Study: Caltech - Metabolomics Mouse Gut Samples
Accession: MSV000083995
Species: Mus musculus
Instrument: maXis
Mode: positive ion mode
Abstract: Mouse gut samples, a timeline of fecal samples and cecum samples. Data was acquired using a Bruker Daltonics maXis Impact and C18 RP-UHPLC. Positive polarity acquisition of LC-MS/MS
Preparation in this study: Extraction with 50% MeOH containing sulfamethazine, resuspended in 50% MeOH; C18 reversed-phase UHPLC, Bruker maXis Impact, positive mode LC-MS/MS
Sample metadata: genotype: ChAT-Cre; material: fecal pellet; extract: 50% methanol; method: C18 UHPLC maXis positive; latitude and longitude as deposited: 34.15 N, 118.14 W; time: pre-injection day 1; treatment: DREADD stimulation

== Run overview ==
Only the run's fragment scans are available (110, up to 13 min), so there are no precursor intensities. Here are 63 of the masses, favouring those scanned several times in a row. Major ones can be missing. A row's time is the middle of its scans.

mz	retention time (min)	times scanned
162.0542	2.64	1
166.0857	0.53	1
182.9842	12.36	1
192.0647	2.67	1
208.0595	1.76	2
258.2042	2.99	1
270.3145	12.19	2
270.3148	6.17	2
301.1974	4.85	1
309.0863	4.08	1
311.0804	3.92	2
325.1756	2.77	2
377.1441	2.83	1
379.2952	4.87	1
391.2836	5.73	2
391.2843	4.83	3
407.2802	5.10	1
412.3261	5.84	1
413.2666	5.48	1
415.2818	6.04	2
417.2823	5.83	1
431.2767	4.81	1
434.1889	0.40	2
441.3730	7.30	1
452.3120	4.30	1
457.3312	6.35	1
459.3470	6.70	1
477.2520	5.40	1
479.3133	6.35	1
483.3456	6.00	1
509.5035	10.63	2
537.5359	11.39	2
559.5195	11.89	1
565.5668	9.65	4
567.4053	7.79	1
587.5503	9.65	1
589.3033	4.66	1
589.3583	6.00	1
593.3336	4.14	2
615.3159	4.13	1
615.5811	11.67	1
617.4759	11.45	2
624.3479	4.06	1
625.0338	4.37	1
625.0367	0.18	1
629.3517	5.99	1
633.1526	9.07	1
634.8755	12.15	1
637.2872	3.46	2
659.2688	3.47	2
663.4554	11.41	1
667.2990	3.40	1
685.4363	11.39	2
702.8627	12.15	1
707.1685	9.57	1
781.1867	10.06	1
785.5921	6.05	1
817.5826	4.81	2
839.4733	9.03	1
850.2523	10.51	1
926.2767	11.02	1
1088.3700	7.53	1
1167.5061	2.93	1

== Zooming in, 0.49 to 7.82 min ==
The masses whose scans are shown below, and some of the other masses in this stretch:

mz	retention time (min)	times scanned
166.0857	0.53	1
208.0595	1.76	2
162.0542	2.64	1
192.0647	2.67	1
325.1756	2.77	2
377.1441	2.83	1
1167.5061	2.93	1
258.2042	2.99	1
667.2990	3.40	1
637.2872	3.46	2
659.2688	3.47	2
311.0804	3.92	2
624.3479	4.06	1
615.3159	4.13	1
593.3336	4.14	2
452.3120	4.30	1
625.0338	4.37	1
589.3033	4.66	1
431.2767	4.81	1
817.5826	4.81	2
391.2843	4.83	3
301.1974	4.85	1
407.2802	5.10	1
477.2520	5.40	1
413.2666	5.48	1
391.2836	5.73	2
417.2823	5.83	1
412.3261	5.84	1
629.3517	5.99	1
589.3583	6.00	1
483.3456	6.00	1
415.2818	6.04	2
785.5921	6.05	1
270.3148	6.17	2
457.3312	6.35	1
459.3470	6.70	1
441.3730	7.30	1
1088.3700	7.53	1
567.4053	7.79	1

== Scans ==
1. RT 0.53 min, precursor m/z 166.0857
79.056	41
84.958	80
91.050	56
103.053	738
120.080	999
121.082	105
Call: Best structure, with high confidence: Phenylalanine, NC(Cc1ccccc1)C(=O)O (C9H11NO2, [M+H]+).
Candidates for C9H11NO2 [M+H]+, with the chance of each: 0.94 Phenylalanine, NC(Cc1ccccc1)C(=O)O; 0.06 other
Fragment ions: m/z 103.053 C8H7+ loss of CH5NO2; m/z 120.080 C8H10N+ phenylalanine immonium

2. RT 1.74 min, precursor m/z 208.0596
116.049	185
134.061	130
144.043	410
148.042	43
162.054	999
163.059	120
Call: Likely formula C10H9NO4 ([M+H]+, ion C10H10NO4+). Likely class: Indoles and derivatives.
Candidates for C10H9NO4 [M+H]+, with the chance of each: 0.14 2-(7-hydroxy-2-oxo-1,3-dihydroindol-3-yl)acetic acid, O=C(O)CC1C(=O)Nc2c(O)cccc21; 0.05 2-(6-hydroxy-2-oxo-1,3-dihydroindol-3-yl)acetic acid, O=C(O)CC1C(=O)Nc2cc(O)ccc21; 0.03 2-(5-hydroxy-2-oxo-1,3-dihydroindol-3-yl)acetic acid, O=C(O)CC1C(=O)Nc2ccc(O)cc21 (in silico); 0.78 other
Fragment ions: m/z 116.049 C8H6N+ loss of C2H4O4; m/z 144.043 C9H6NO+ loss of CH2O2 + H2O; m/z 162.054 C9H8NO2+ loss of CH2O2

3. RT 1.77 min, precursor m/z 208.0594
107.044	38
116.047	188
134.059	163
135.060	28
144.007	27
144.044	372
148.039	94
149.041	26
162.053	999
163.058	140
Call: Likely formula C10H9NO4 ([M+H]+, ion C10H10NO4+). Likely class: Indoles and derivatives.
Candidates for C10H9NO4 [M+H]+, with the chance of each: 0.14 2-(7-hydroxy-2-oxo-1,3-dihydroindol-3-yl)acetic acid, O=C(O)CC1C(=O)Nc2c(O)cccc21; 0.05 2-(6-hydroxy-2-oxo-1,3-dihydroindol-3-yl)acetic acid, O=C(O)CC1C(=O)Nc2cc(O)ccc21; 0.03 2-(5-hydroxy-2-oxo-1,3-dihydroindol-3-yl)acetic acid, O=C(O)CC1C(=O)Nc2ccc(O)cc21 (in silico); 0.78 other
Fragment ions: m/z 134.059 C8H8NO+ loss of C2H2O3; m/z 144.044 C9H6NO+ loss of CH2O2 + H2O; m/z 148.039 C8H6NO2+ loss of C2H4O2; m/z 162.053 C9H8NO2+ loss of CH2O2

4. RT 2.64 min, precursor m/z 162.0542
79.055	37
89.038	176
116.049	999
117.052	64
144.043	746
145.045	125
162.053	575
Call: Likely formula C9H7NO2 ([M+H]+, ion C9H8NO2+).
Candidates for C9H7NO2 [M+H]+, with the chance of each: 0.21 2,4-Quinolinediol, Oc1cc(O)c2ccccc2n1; 0.06 2,8-Quinolinediol, O=c1ccc2cccc(O)c2[nH]1; 0.04 quinoline-2,6-diol, Oc1ccc2nc(O)ccc2c1; 0.04 7-hydroxy-1H-quinolin-2-one, O=c1ccc2ccc(O)cc2[nH]1; 0.65 other
Fragment ions: m/z 89.038 C7H5+ loss of C2H3NO2; m/z 116.049 C8H6N+ loss of CH2O2; m/z 144.043 C9H6NO+ loss of H2O; m/z 162.053 C9H8NO2+ (precursor)

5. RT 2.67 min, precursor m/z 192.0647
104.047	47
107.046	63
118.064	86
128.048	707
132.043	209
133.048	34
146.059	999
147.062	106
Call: Level 2: (2-oxo-2,3-dihydro-1H-indol-3-yl)acetic acid | C10H9NO3 | [M+H]+ | O=C(O)CC1C(O)=Nc2ccccc21. Compound class: Organoheterocyclic compounds / Indoles and derivatives.
Fragment ions: m/z 118.064 C8H8N+ loss of C2H2O3; m/z 128.048 C9H6N+ loss of CH2O2 + H2O; m/z 132.043 C8H6NO+ from *C1C(O)=Nc2ccccc21; m/z 146.059 C9H8NO+ loss of CH2O2

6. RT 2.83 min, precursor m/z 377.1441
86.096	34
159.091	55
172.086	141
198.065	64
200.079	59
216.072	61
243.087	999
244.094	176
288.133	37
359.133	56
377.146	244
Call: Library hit: Riboflavin; C17H20N4O6; [M+H]+; Cc1cc2nc3c(=O)[nH]c(=O)nc-3n(CC(O)C(O)C(O)CO)c2cc1C. Class: Pteridines and derivatives.
Fragment ions: m/z 172.086 C10H10N3+; m/z 198.065 C11H8N3O+; m/z 243.087 C12H11N4O2+ from *n1c2nc(=O)[nH]c(=O)c-2nc2cc(C)c(C)cc21; m/z 359.133 C17H19N4O5+ loss of H2O; m/z 377.146 C17H21N4O6+ (precursor)

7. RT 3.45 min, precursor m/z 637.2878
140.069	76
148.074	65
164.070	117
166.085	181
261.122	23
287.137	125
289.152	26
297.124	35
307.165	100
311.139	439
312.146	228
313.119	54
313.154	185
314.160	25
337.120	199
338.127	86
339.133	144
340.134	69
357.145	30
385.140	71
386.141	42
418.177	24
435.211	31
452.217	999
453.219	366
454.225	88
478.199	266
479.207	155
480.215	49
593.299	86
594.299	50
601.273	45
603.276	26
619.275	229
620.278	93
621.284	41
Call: Likely formula C33H40N4O9 ([M+H]+, ion C33H41N4O9+).
Candidates for C33H40N4O9 [M+H]+, with the chance of each: 0.06 CC1=C(CCC(=O)O)C(=Cc2[nH]c(CC3NC(=O)C(C(O)CO)=C3C)c(C)c2CCC(=O)O)N=C1C=C1NC(=O)C(C)=C1CCO (in silico); 0.04 Cc1c(C=O)[nH]c(Cc2[nH]c3c(c2C)C(=O)C(C(=O)O)C3c2[nH]c(CC3NC(=O)C(CO)C3C)c(C)c2CCC(=O)O)c1CCO (in silico); 0.90 other
Fragment ions: m/z 140.069 C7H10NO2+; m/z 148.074 C9H10NO+; m/z 164.070 C9H10NO2+; m/z 166.085 C9H12NO2+; m/z 287.137 C16H19N2O3+; m/z 307.165 C19H21N3O+•; m/z 311.139 C21H17N3+•; m/z 312.146 C18H20N2O3+•; m/z 313.154 C21H19N3+•; m/z 337.120 C24H17O2+; m/z 338.127 C22H16N3O+; m/z 385.140 C25H21O4+; m/z 386.141 C17H24NO9+; m/z 478.199 C31H28NO4+; m/z 479.207 C31H29NO4+•; m/z 480.215 C31H30NO4+

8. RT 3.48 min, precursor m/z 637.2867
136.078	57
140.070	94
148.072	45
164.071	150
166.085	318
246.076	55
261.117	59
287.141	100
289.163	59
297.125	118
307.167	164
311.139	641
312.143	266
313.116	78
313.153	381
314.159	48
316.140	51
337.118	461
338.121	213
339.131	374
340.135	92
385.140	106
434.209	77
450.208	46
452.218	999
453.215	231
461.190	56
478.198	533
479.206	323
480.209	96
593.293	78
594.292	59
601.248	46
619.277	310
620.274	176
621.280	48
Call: Likely formula C33H40N4O9 ([M+H]+, ion C33H41N4O9+).
Candidates for C33H40N4O9 [M+H]+, with the chance of each: 0.06 CC1=C(CCC(=O)O)C(=Cc2[nH]c(CC3NC(=O)C(C(O)CO)=C3C)c(C)c2CCC(=O)O)N=C1C=C1NC(=O)C(C)=C1CCO (in silico); 0.04 Cc1c(C=O)[nH]c(Cc2[nH]c3c(c2C)C(=O)C(C(=O)O)C3c2[nH]c(CC3NC(=O)C(CO)C3C)c(C)c2CCC(=O)O)c1CCO (in silico); 0.90 other
Fragment ions: m/z 140.070 C7H10NO2+; m/z 148.072 C4H10N3O3+; m/z 166.085 C9H12NO2+; m/z 261.117 C9H17N4O5+; m/z 287.141 C21H19O+; m/z 297.125 C22H17O+; m/z 307.167 C21H23O2+; m/z 311.139 C21H17N3+•; m/z 313.116 C17H17N2O4+; m/z 313.153 C18H21N2O3+; m/z 337.118 C22H15N3O+•; m/z 339.131 C19H19N2O4+; m/z 453.215 C29H29N2O3+; m/z 461.190 C23H29N2O8+; m/z 478.198 C31H28NO4+; m/z 479.206 C31H29NO4+•; m/z 593.293 C32H41N4O7+ loss of CO2

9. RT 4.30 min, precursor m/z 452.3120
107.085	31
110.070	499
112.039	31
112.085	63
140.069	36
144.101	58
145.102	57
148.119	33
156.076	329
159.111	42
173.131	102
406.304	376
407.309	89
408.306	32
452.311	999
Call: Likely formula C24H41N3O5 ([M+H]+, ion C24H42N3O5+). Likely class: Carboxylic acids and derivatives.
Candidates for C24H41N3O5 [M+H]+, with the chance of each: 0.12 O=C(O)CCCCCCCCCCCCCCCCC(=O)NC(Cc1cnc[nH]1)C(=O)O (in silico); 0.04 O=C(CCCCCCCC1OC1CCCCCCCCO)NC(Cc1cnc[nH]1)C(=O)O (in silico); 0.84 other
Fragment ions: m/z 107.085 C8H11+; m/z 110.070 C5H8N3+; m/z 112.039 C5H6NO2+; m/z 112.085 C5H10N3+; m/z 140.069 C7H10NO2+; m/z 144.101 C7H14NO2+; m/z 156.076 C6H10N3O2+; m/z 159.111 C7H15N2O2+; m/z 173.131 C13H17+; m/z 406.304 C23H40N3O3+ loss of CH2O2; m/z 452.311 C24H42N3O5+ (precursor)

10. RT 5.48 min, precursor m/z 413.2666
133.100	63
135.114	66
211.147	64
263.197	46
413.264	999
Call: Composition C24H38NaO4+; not identified further.
Fragment ions: m/z 133.100 C10H13+; m/z 211.147 C16H19+; m/z 263.197 C15H28NaO2+; m/z 413.264 C24H38NaO4+ (precursor)

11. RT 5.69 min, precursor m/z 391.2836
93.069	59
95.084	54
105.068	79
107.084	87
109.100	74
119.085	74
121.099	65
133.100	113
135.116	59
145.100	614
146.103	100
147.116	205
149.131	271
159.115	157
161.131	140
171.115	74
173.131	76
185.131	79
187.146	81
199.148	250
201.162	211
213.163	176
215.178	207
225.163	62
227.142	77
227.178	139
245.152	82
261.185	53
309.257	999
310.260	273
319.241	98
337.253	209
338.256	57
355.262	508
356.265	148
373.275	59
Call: [M+H]+ of 12-Ketolithocholic acid (C24H38O4); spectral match. CC(CCC(=O)O)C1CCC2C3CCC4CC(O)CCC4(C)C3CC(=O)C12C A positional isomer or stereoisomer could give the same spectrum. Compound class: Lipids and lipid-like molecules > Steroids and steroid derivatives.
Fragment ions: m/z 93.069 C7H9+; m/z 95.084 C7H11+; m/z 105.068 C8H9+; m/z 107.084 C8H11+; m/z 109.100 C8H13+; m/z 119.085 C9H11+; m/z 121.099 C9H13+; m/z 133.100 C10H13+; m/z 135.116 C10H15+; m/z 145.100 C11H13+; m/z 147.116 C11H15+; m/z 149.131 C11H17+; m/z 159.115 C12H15+; m/z 161.131 C12H17+; m/z 171.115 C13H15+; m/z 173.131 C13H17+; m/z 185.131 C14H17+; m/z 187.146 C14H19+; m/z 199.148 C15H19+; m/z 201.162 C15H21+; m/z 213.163 C16H21+; m/z 215.178 C16H23+; m/z 227.178 C17H23+; m/z 245.152 C16H21O2+; m/z 309.257 C23H33+; m/z 319.241 C24H31+

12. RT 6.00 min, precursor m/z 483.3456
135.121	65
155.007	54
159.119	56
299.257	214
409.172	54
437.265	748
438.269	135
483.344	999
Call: Ion formula probably C29H48NaO4+. Another ion of the same compound would help confirm this.

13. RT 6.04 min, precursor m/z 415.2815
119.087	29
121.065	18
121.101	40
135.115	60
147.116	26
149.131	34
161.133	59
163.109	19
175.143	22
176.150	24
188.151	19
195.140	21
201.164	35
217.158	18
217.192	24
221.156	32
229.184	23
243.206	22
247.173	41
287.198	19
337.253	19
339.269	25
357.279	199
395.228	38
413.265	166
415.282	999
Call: Low-mass fragments fit 147.116 C11H15+, 135.115 C10H15+. No formula scored well. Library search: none.

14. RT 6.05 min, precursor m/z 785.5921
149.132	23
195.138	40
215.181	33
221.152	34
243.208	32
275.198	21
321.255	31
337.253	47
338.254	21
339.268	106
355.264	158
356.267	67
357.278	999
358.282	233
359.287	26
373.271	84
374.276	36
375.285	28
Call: Composition C48H81O8+; not identified further. A better scan would help confirm this.

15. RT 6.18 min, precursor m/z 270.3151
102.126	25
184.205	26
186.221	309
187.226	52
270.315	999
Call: Composition C18H40N+; not identified further. Likely class: Organonitrogen compounds.
Fragment ions: m/z 184.205 C12H26N+ loss of C6H14; m/z 186.221 C12H28N+ loss of C6H12; m/z 270.315 C18H40N+ (precursor)

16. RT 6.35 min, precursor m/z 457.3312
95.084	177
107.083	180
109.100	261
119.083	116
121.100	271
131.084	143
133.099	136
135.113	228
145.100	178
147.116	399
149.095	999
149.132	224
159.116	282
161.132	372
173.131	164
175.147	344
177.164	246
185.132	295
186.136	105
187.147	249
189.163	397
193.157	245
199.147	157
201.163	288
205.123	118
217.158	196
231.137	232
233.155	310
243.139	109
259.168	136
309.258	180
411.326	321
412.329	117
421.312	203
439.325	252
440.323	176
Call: Likely formula C29H44O4 ([M+H]+, ion C29H45O4+).
Candidates for C29H44O4 [M+H]+, with the chance of each: 0.14 30-Norhederagenin, C=C1CCC2(C(=O)O)CCC3(C)C(=CCC4C5(C)CCC(O)C(C)(CO)C5CCC43C)C2C1; 0.86 other
Fragment ions: m/z 95.084 C7H11+; m/z 109.100 C8H13+; m/z 121.100 C9H13+; m/z 131.084 C10H11+; m/z 145.100 C11H13+; m/z 147.116 C11H15+; m/z 149.095 C10H13O+; m/z 149.132 C11H17+; m/z 159.116 C12H15+; m/z 173.131 C13H17+; m/z 175.147 C13H19+; m/z 185.132 C14H17+; m/z 187.147 C14H19+; m/z 189.163 C14H21+; m/z 193.157 C13H21O+; m/z 199.147 C15H19+; m/z 201.163 C15H21+; m/z 217.158 C15H21O+; m/z 231.137 C15H19O2+; m/z 259.168 C17H23O2+

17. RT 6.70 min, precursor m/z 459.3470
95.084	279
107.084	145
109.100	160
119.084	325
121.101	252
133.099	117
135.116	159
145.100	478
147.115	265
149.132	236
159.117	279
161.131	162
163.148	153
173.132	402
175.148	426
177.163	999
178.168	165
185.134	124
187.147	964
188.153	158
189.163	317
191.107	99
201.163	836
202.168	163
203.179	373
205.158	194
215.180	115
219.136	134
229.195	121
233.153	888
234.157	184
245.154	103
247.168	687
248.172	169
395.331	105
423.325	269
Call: Likely formula C29H46O4 ([M+H]+, ion C29H47O4+).
Fragment ions: m/z 95.084 C7H11+; m/z 107.084 C8H11+; m/z 109.100 C8H13+; m/z 121.101 C9H13+; m/z 133.099 C10H13+; m/z 135.116 C10H15+; m/z 145.100 C11H13+; m/z 149.132 C11H17+; m/z 159.117 C12H15+; m/z 161.131 C12H17+; m/z 163.148 C12H19+; m/z 173.132 C13H17+; m/z 175.148 C13H19+; m/z 177.163 C13H21+; m/z 187.147 C14H19+; m/z 189.163 C14H21+; m/z 201.163 C15H21+; m/z 203.179 C15H23+; m/z 219.136 C14H19O2+; m/z 233.153 C15H21O2+; m/z 247.168 C16H23O2+

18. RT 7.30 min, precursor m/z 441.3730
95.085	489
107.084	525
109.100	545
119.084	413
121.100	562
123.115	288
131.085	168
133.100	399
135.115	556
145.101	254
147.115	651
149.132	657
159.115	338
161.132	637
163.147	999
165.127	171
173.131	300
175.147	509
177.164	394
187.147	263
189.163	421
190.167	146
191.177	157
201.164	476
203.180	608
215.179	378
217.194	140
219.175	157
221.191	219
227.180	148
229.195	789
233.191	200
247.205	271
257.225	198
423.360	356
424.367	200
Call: Composition C30H49O2+; not identified further. Likely class: Prenol lipids. A better scan would help confirm this.
Fragment ions: m/z 95.085 C7H11+; m/z 107.084 C8H11+; m/z 109.100 C8H13+; m/z 119.084 C9H11+; m/z 121.100 C9H13+; m/z 123.115 C9H15+; m/z 131.085 C10H11+; m/z 133.100 C10H13+; m/z 135.115 C10H15+; m/z 145.101 C11H13+; m/z 147.115 C11H15+; m/z 149.132 C11H17+; m/z 159.115 C12H15+; m/z 161.132 C12H17+; m/z 163.147 C12H19+; m/z 165.127 C11H17O+; m/z 173.131 C13H17+; m/z 175.147 C13H19+; m/z 177.164 C13H21+; m/z 187.147 C14H19+; m/z 189.163 C14H21+; m/z 191.177 C14H23+; m/z 215.179 C16H23+; m/z 217.194 C16H25+; m/z 257.225 C19H29+; m/z 423.360 C30H47O+ loss of H2O; m/z 424.367 C30H48O+•

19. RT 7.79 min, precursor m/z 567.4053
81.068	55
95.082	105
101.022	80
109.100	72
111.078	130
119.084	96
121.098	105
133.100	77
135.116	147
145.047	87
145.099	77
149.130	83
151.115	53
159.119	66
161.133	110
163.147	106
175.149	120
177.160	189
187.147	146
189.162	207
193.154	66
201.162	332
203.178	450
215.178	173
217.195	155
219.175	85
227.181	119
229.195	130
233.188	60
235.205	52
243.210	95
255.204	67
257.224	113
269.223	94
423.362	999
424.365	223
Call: Ion formula probably C36H55O5+.

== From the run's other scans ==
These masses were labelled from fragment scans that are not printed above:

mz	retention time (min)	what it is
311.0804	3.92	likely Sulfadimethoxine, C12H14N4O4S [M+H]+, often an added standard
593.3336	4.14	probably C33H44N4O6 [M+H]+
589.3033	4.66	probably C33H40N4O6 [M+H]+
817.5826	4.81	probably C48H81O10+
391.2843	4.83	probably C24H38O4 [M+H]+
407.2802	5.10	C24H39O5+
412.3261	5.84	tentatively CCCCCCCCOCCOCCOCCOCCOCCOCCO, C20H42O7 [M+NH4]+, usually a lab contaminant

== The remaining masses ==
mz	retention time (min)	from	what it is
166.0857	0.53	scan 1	Phenylalanine, C9H11NO2 [M+H]+
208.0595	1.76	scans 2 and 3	probably C10H9NO4 [M+H]+
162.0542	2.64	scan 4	probably C9H7NO2 [M+H]+
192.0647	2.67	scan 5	putatively (2-oxo-2,3-dihydro-1H-indol-3-yl)acetic acid, C10H9NO3 [M+H]+
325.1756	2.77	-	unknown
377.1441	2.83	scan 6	putatively Riboflavin, C17H20N4O6 [M+H]+
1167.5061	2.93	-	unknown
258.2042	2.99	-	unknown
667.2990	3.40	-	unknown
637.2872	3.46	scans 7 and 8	probably C33H40N4O9 [M+H]+
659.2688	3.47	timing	probably [M+Na]+ of the molecule that gives 637.2872 (C33H40N4O9)
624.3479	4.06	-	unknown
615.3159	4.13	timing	probably [M+Na]+ of the molecule that gives 593.3336 (C33H44N4O6)
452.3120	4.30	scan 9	probably C24H41N3O5 [M+H]+
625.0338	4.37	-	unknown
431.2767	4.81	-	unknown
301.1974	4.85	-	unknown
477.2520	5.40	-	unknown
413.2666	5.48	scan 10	C24H38NaO4+
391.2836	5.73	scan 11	putatively 12-Ketolithocholic acid, C24H38O4 [M+H]+
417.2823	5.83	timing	probably [M+Na]+ of the molecule that gives 412.3261 (tentatively CCCCCCCCOCCOCCOCCOCCOCCOCCO), usually a lab contaminant
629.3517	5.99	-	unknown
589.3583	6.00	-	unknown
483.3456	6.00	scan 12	tentatively C29H48NaO4+
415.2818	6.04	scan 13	unknown
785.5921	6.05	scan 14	probably C48H81O8+
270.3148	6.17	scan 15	C18H40N+
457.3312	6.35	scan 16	probably C29H44O4 [M+H]+
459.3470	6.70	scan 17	probably C29H46O4 [M+H]+
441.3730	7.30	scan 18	probably C30H49O2+
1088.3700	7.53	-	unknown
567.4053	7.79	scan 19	tentatively C36H55O5+

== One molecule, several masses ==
- At 3.46 min, 2 masses probably come from one molecule, C33H40N4O9: 637.2872 [M+H]+ and 659.2688 [M+Na]+.
- At 4.14 min, 2 masses probably come from one molecule, C33H44N4O6: 593.3336 [M+H]+ and 615.3159 [M+Na]+.
- At 5.84 min, 2 masses probably come from one molecule, tentatively CCCCCCCCOCCOCCOCCOCCOCCOCCO (C20H42O7), usually a lab contaminant: 412.3261 [M+NH4]+ and 417.2823 [M+Na]+.